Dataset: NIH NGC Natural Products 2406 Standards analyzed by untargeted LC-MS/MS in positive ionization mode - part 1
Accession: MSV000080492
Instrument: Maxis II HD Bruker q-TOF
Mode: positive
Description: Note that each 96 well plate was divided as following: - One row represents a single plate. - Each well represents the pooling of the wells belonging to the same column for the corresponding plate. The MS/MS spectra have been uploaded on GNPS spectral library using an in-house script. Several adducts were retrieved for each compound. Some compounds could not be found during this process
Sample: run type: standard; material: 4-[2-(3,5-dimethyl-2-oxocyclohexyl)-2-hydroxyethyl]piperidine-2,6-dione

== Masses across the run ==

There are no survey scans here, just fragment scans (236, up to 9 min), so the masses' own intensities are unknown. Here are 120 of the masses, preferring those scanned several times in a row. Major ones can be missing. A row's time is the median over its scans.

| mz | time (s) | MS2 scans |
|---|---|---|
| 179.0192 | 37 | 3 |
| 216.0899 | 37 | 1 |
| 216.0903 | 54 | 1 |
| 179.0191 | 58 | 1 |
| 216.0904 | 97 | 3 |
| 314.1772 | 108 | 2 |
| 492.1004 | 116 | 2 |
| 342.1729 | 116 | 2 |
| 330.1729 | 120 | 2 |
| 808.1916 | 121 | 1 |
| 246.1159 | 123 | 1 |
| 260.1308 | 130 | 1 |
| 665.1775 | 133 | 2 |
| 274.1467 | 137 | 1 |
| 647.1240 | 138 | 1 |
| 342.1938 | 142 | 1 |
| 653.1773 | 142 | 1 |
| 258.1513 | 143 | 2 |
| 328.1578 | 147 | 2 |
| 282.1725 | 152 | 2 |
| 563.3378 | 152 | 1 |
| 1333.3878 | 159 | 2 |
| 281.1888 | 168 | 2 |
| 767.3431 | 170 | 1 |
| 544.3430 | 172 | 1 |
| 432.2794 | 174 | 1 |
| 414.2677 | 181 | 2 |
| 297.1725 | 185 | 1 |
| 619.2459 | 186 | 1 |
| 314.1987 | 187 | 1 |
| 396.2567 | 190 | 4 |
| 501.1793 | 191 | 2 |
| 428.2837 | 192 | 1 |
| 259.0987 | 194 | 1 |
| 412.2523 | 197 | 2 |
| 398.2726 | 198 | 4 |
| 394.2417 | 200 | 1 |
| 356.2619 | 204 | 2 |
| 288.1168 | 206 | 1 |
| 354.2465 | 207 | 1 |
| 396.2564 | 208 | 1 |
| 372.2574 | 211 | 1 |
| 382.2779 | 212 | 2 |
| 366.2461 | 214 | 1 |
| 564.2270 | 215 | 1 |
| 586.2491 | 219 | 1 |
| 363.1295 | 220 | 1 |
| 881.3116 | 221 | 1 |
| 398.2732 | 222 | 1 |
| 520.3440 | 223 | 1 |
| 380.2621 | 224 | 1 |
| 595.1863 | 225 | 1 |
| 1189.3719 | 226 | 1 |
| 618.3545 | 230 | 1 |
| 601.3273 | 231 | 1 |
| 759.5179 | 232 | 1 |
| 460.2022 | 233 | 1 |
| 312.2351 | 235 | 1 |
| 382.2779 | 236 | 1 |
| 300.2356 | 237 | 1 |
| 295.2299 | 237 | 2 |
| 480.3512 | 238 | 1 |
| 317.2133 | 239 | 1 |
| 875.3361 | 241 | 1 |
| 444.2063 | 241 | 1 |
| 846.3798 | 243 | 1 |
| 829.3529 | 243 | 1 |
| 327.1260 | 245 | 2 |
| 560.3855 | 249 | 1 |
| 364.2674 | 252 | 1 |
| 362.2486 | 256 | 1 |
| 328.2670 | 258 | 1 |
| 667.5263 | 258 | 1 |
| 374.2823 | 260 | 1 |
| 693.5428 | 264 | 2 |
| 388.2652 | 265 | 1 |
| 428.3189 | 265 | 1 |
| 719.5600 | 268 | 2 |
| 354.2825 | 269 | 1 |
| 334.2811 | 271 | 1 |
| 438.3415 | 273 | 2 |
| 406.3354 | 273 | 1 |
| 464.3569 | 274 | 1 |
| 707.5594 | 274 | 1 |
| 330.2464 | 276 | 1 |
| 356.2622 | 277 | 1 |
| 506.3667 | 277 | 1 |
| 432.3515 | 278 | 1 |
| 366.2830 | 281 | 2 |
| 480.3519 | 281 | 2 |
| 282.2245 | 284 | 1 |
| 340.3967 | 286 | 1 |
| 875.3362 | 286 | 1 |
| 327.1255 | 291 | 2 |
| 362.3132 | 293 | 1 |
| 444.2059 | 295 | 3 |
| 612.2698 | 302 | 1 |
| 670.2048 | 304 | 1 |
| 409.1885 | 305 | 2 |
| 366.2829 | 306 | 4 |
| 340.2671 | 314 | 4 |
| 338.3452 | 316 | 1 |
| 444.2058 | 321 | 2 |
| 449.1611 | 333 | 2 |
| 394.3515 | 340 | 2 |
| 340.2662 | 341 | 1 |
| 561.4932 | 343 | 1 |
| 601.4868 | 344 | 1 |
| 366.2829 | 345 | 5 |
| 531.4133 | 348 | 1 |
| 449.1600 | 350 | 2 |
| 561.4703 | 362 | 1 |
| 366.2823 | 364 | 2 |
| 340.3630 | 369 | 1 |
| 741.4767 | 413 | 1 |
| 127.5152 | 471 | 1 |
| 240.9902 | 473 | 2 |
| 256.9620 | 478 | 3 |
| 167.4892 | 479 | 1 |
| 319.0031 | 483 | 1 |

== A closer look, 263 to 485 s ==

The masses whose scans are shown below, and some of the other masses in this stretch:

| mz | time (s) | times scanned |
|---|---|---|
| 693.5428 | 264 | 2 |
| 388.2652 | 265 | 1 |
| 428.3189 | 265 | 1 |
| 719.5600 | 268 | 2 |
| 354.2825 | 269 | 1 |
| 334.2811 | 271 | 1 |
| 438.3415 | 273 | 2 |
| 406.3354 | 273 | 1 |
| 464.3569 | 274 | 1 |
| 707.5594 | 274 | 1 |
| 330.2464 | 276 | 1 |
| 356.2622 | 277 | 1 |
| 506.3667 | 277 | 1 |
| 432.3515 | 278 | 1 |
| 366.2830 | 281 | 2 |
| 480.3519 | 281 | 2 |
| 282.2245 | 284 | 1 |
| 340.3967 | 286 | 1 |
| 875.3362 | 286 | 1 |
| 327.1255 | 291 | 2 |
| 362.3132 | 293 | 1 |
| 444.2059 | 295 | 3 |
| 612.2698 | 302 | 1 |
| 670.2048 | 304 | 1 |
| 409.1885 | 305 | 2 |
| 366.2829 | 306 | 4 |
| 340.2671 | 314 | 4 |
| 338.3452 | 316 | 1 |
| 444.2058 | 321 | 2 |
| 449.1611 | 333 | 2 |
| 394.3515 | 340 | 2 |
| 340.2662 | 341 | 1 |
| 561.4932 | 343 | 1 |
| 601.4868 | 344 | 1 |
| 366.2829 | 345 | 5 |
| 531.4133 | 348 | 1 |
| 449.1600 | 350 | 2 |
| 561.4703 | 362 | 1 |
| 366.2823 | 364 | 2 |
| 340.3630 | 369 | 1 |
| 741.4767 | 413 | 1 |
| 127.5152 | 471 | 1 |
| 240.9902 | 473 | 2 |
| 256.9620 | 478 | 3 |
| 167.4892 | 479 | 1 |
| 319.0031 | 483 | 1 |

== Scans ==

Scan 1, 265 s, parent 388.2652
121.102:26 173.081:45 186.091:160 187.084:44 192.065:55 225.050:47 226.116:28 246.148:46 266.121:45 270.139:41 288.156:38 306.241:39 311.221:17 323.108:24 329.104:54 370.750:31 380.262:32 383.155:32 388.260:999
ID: Ion formula probably C25H35NNaO+. Another ion of the same compound would help confirm this.

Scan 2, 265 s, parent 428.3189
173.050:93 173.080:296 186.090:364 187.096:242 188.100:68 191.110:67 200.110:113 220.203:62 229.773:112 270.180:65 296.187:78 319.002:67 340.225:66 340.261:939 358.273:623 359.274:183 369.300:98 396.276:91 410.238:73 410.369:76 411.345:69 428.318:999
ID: Ion formula probably C27H42NO3+. A better scan would help confirm this.
Fragment ions:
  m/z 186.090 C12H12NO+
  m/z 340.225 C22H30NO2+ loss of C5H12O
  m/z 340.261 C23H34NO+ loss of C4H8O2
  m/z 358.273 C23H36NO2+ loss of C4H6O
  m/z 428.318 C27H42NO3+ precursor

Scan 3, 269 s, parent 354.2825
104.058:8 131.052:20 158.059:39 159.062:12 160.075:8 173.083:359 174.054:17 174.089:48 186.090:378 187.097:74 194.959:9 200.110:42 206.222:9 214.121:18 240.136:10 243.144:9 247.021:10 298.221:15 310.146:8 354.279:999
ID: C24H36NO+; most likely C24H35NO as [M+H]+. No structure assigned. Class: Quinolines and derivatives.
Fragment ions:
  m/z 158.059 C10H8NO+
  m/z 186.090 C12H12NO+
  m/z 214.121 C14H16NO+
  m/z 354.279 C24H36NO+ precursor
Candidates for C24H35NO [M+H]+, with the chance of each:
  1-methyl-2-[(Z)-tetradec-5-enyl]quinolin-4-one, CCCCCCCCC=CCCCCc1cc(=O)c2ccccc2n1C 21%
  1-methyl-2-[(Z)-tetradec-8-enyl]quinolin-4-one, CCCCCC=CCCCCCCCc1cc(=O)c2ccccc2n1C 10%
  1-methyl-2-tetradec-13-enylquinolin-4-one, C=CCCCCCCCCCCCCc1cc(=O)c2ccccc2n1C 6%
  not listed 63%

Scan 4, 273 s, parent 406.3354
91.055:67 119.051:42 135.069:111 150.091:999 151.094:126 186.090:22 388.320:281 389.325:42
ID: Ion formula probably C25H44NO3+.
Fragment ions:
  m/z 91.055 C7H7+
  m/z 119.051 C8H7O+
  m/z 150.091 C9H12NO+
  m/z 388.320 C25H42NO2+ loss of H2O
Candidates for C25H43NO3 [M+H]+, with the chance of each:
  [3-[1-hydroxy-2-(methylamino)ethyl]phenyl] hexadecanoate, CCCCCCCCCCCCCCCC(=O)Oc1cccc(C(O)CNC)c1 13%
  not listed 87%

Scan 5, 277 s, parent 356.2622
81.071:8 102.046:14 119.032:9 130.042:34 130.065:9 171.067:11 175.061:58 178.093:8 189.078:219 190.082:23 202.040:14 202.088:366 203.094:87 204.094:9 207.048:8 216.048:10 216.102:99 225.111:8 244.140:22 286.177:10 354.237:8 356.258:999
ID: Ion formula probably C23H34NO2+. Class: Quinolines and derivatives.
Fragment ions:
  m/z 202.088 C12H12NO2+
  m/z 216.102 C13H14NO2+
  m/z 356.258 C23H34NO2+ precursor

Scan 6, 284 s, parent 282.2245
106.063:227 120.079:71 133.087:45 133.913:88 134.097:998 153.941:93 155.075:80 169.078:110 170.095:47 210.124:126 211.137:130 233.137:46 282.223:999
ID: Tentatively N-phenyl-4-(2,4,4-trimethylpentan-2-yl)aniline, CC(C)(C)CC(C)(C)c1ccc(Nc2ccccc2)cc1 (C20H27N, [M+H]+). Class: Benzene and substituted derivatives.
Fragment ions:
  m/z 106.063 C7H8N+
  m/z 120.079 C8H10N+
  m/z 134.097 C9H12N+
  m/z 170.095 C12H12N+
  m/z 282.223 C20H28N+ precursor
Candidates for C20H27N [M+H]+, with the chance of each:
  N-phenyl-4-(2,4,4-trimethylpentan-2-yl)aniline, CC(C)(C)CC(C)(C)c1ccc(Nc2ccccc2)cc1 54%
  DBDPA, CC(C)(C)c1ccc(Nc2ccc(C(C)(C)C)cc2)cc1 10%
  4-(2-methylheptan-2-yl)-N-phenylaniline, CCCCCC(C)(C)c1ccc(Nc2ccccc2)cc1 6%
  not listed 30%

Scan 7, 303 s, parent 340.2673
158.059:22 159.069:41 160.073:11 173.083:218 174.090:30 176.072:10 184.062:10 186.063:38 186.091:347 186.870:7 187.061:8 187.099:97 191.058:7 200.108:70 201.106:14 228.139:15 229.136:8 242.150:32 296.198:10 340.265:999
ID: C23H34NO+; most likely C23H33NO as [M+H]+. No structure assigned. Class: Quinolines and derivatives.
Fragment ions:
  m/z 158.059 C10H8NO+
  m/z 174.090 C11H12NO+
  m/z 186.091 C12H12NO+
  m/z 200.108 C13H14NO+
  m/z 228.139 C15H18NO+
  m/z 340.265 C23H34NO+ precursor

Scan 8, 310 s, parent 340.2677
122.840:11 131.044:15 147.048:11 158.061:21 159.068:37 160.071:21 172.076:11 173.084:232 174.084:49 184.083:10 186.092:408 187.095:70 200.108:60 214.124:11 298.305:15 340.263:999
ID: C23H34NO+; most likely C23H33NO as [M+H]+. No structure assigned. Class: Quinolines and derivatives.
Fragment ions:
  m/z 158.061 C10H8NO+
  m/z 186.092 C12H12NO+
  m/z 200.108 C13H14NO+
  m/z 340.263 C23H34NO+ precursor

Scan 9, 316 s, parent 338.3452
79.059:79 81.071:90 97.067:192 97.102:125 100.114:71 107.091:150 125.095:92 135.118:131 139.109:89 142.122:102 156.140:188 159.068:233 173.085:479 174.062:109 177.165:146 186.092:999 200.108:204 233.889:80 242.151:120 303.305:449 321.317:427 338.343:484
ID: The ion is C22H44NO+. A better scan would help confirm this.

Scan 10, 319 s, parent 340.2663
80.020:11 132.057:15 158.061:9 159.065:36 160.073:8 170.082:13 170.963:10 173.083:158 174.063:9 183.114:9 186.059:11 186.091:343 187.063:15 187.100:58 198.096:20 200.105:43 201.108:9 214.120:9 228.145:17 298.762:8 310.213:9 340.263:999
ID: C23H34NO+; most likely C23H33NO as [M+H]+. No structure assigned. Class: Quinolines and derivatives.
Fragment ions:
  m/z 186.091 C12H12NO+
  m/z 200.105 C13H14NO+
  m/z 340.263 C23H34NO+ precursor

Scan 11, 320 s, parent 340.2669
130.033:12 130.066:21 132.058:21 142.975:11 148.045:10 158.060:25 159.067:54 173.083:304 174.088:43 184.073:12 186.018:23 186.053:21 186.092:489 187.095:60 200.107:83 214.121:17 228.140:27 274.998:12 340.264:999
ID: C23H34NO+; most likely C23H33NO as [M+H]+. No structure assigned. Class: Quinolines and derivatives.
Fragment ions:
  m/z 130.066 C9H8N+
  m/z 158.060 C10H8NO+
  m/z 186.092 C12H12NO+
  m/z 200.107 C13H14NO+
  m/z 228.140 C15H18NO+
  m/z 340.264 C23H34NO+ precursor

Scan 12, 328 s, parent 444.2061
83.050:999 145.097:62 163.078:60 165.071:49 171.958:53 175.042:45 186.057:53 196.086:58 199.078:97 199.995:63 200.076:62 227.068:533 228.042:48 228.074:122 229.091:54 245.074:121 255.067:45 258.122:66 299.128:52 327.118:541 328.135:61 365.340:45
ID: C24H30NO7+; most likely C24H26O7 as [M+NH4]+. No structure assigned. Another ion of the same compound would help confirm this.
Fragment ions:
  m/z 83.050 C5H7O+
  m/z 165.071 C13H9+
  m/z 186.057 C11H8NO2+
  m/z 200.076 C5H14NO7+
  m/z 227.068 C14H11O3+
  m/z 255.067 C15H11O4+
  m/z 299.128 C18H19O4+

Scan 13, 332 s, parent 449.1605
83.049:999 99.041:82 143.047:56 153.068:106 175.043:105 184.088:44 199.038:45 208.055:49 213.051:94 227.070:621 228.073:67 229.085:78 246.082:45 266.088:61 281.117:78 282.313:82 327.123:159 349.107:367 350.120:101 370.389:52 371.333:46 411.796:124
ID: C24H26NaO7+; most likely C24H26O7 as [M+Na]+. No structure assigned. Class: Coumarins and derivatives.
Fragment ions:
  m/z 83.049 C5H7O+
  m/z 99.041 C3H8NaO2+
  m/z 143.047 C8H8NaO+
  m/z 213.051 C11H10NaO3+
Candidates for C24H26O7 [M+Na]+, with the chance of each:
  CC=C(C)C(=O)OC1c2c(ccc3ccc(=O)oc23)OC(C)(C)C1OC(=O)C(C)=CC 17%
  CC(C)=CC(=O)OC1c2c(ccc3ccc(=O)oc23)OC(C)(C)C1OC(=O)C=C(C)C 13%
  Calipteryxin, CC=C(C)C(=O)OC1C(OC(=O)C=C(C)C)c2c(ccc3ccc(=O)oc23)OC1(C)C 10%
  Decursidin, CC(C)=CC(=O)OC1c2cc3ccc(=O)oc3cc2OC(C)(C)C1OC(=O)C=C(C)C 4%
  CCC=CC(=O)OC1c2c(ccc3ccc(=O)oc23)OC(C)(C)C1OC(=O)C=CCC 4%
  not listed 52%

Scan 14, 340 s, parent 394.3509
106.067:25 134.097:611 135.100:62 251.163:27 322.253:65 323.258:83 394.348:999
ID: [M+H]+ of C28H43N, probably DODPA, CC(C)(C)CC(C)(C)c1ccc(Nc2ccc(C(C)(C)CC(C)(C)C)cc2)cc1.
Fragment ions:
  m/z 106.067 C7H8N+
  m/z 134.097 C9H12N+
  m/z 322.253 C23H32N+ (piece *C(C)(C)c1ccc(Nc2ccc(C(C)(C)CC(C)(C)C)cc2)cc1)
  m/z 394.348 C28H44N+ precursor
Candidates for C28H43N [M+H]+, with the chance of each:
  DODPA, CC(C)(C)CC(C)(C)c1ccc(Nc2ccc(C(C)(C)CC(C)(C)C)cc2)cc1 79%
  not listed 21%

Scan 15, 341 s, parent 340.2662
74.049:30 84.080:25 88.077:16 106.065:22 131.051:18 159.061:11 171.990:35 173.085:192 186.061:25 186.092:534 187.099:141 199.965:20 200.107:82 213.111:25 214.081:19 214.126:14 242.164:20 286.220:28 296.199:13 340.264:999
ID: C23H34NO+; most likely C23H33NO as [M+H]+. No structure assigned. Class: Quinolines and derivatives.
Fragment ions:
  m/z 84.080 C5H10N+
  m/z 106.065 C7H8N+
  m/z 186.092 C12H12NO+
  m/z 200.107 C13H14NO+
  m/z 286.220 C19H28NO+ loss of C4H6
  m/z 340.264 C23H34NO+ precursor

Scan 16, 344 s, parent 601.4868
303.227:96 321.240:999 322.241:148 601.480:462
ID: C36H66NaO5+; most likely C36H66O5 as [M+Na]+. No structure assigned.
Fragment ions:
  m/z 303.227 C18H32NaO2+
  m/z 601.480 C36H66NaO5+ precursor
Candidates for C36H66O5 [M+Na]+, with the chance of each:
  CCCCCCC(O)CC=CCCCCCCCC(=O)OC(=O)CCCCCCCC=CCC(O)CCCCCC 7%
  12-[(12R)-12-hydroxyoctadec-9-enoyl]oxyoctadec-2-enoic acid, CCCCCCC(O)CC=CCCCCCCCC(=O)OC(CCCCCC)CCCCCCCCC=CC(=O)O 6%
  not listed 87%

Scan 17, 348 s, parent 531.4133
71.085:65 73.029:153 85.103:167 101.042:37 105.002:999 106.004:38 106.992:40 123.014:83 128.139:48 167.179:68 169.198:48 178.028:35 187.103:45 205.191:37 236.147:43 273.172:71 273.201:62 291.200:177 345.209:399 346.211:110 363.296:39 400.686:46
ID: Ion formula probably C30H59O5S+. A better scan would help confirm this.
Fragment ions:
  m/z 71.085 C5H11+
  m/z 73.029 C3H5O2+
  m/z 105.002 C3H5O2S+
  m/z 167.179 C12H23+
  m/z 273.172 C14H25O5+
  m/z 291.200 C15H31O3S+
  m/z 345.209 C18H33O4S+
Candidates for C30H58O5S [M+H]+, with the chance of each:
  Didodecyl 3,3'-sulphinylbispropionate, CCCCCCCCCCCCOC(=O)CC[S+]([O-])CCC(=O)OCCCCCCCCCCCC 18%
  CCCCCCCCCCCCOC(=O)CCSCC(O)C(=O)OCCCCCCCCCCCC 6%
  CCCCCCCCCCCCOC(=O)CCSCCC(=O)OCCCCCCC(O)CCCCC 3%
  not listed 73%

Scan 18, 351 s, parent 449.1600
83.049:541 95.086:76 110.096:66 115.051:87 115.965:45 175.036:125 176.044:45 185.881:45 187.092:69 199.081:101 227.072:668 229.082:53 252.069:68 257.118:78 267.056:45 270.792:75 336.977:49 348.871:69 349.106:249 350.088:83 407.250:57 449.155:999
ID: C24H26NaO7+; most likely C24H26O7 as [M+Na]+. No structure assigned. Class: Coumarins and derivatives.
Fragment ions:
  m/z 83.049 C5H7O+
  m/z 95.086 C7H11+
  m/z 175.036 C8H8NaO3+
  m/z 187.092 C7H16NaO4+
  m/z 199.081 C6H15O7+
  m/z 227.072 C14H11O3+
  m/z 229.082 C12H14NaO3+
  m/z 449.155 C24H26NaO7+ precursor
Candidates for C24H26O7 [M+Na]+, with the chance of each:
  CC=C(C)C(=O)OC1c2c(ccc3ccc(=O)oc23)OC(C)(C)C1OC(=O)C(C)=CC 29%
  Archangelicine, CC=C(C)C(=O)OC1c2c(ccc3ccc(=O)oc23)OC1C(C)(C)OC(=O)C(C)=CC 7%
  Calipteryxin, CC=C(C)C(=O)OC1C(OC(=O)C=C(C)C)c2c(ccc3ccc(=O)oc23)OC1(C)C 7%
  CC(C)=CC(=O)OC1c2c(ccc3ccc(=O)oc23)OC(C)(C)C1OC(=O)C=C(C)C 6%
  HY-N12304, CC=C(C)C(=O)OC1c2cc3ccc(=O)oc3cc2OC(C)(C)C1OC(=O)C(C)=CC 5%
  not listed 46%

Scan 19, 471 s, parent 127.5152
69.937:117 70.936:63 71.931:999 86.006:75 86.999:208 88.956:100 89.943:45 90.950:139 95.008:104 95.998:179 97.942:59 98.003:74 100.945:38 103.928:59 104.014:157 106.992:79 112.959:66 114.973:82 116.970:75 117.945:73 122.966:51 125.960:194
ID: Likely inorganic or metal-containing ion. A better scan would help confirm this.

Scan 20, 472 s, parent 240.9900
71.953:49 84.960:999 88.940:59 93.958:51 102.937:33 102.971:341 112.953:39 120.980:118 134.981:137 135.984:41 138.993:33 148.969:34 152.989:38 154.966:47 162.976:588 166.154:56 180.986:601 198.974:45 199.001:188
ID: Likely inorganic or metal-containing ion.

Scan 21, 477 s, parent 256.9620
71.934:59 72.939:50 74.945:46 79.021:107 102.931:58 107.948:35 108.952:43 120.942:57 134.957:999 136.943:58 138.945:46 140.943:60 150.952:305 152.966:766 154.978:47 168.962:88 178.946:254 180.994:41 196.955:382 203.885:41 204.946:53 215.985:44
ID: Likely inorganic or metal-containing ion.

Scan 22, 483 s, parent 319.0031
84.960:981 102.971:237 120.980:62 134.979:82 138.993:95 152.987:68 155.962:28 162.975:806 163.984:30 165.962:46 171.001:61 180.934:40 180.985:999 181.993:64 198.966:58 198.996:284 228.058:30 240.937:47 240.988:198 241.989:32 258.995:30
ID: Likely inorganic or metal-containing ion.

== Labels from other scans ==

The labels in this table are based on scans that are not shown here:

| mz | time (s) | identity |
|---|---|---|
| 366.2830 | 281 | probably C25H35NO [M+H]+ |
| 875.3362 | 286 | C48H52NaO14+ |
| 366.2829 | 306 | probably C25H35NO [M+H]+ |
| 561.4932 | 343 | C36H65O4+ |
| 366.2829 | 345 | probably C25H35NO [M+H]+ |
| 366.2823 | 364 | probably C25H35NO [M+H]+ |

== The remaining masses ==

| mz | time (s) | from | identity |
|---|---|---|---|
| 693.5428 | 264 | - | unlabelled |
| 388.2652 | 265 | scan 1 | tentatively C25H35NNaO+ |
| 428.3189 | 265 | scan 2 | tentatively C27H42NO3+ |
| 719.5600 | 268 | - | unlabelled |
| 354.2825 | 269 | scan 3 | probably C24H35NO [M+H]+ |
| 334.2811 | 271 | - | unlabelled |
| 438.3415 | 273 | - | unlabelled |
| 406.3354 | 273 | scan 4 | tentatively C25H44NO3+ |
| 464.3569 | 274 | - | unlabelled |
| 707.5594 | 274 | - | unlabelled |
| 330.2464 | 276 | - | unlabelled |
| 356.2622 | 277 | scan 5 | tentatively C23H34NO2+ |
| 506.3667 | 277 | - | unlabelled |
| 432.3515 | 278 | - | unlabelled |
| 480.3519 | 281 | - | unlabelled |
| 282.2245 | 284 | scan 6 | tentatively N-phenyl-4-(2,4,4-trimethylpentan-2-yl)aniline, C20H27N [M+H]+, usually a lab contaminant |
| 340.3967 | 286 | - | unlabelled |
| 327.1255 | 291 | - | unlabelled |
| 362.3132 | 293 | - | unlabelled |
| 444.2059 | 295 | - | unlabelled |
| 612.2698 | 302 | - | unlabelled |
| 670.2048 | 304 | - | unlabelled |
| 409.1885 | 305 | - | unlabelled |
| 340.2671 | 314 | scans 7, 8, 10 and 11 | probably C23H33NO [M+H]+ |
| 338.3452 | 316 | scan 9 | probably C22H44NO+ |
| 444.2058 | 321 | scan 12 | probably C24H26O7 [M+NH4]+ |
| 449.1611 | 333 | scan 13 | probably C24H26O7 [M+Na]+ |
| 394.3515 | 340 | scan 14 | likely DODPA, C28H43N [M+H]+, usually a lab contaminant |
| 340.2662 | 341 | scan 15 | probably C23H33NO [M+H]+ |
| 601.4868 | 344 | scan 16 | probably C36H66O5 [M+Na]+ |
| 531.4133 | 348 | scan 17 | tentatively C30H59O5S+ |
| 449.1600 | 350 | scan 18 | probably C24H26O7 [M+Na]+ |
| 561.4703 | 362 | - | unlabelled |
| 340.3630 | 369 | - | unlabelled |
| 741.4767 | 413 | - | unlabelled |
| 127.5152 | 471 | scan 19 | probably an inorganic or metal-containing ion |
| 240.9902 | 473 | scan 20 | probably an inorganic or metal-containing ion |
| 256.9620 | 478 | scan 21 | probably an inorganic or metal-containing ion |
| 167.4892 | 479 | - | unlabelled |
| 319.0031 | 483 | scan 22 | probably an inorganic or metal-containing ion |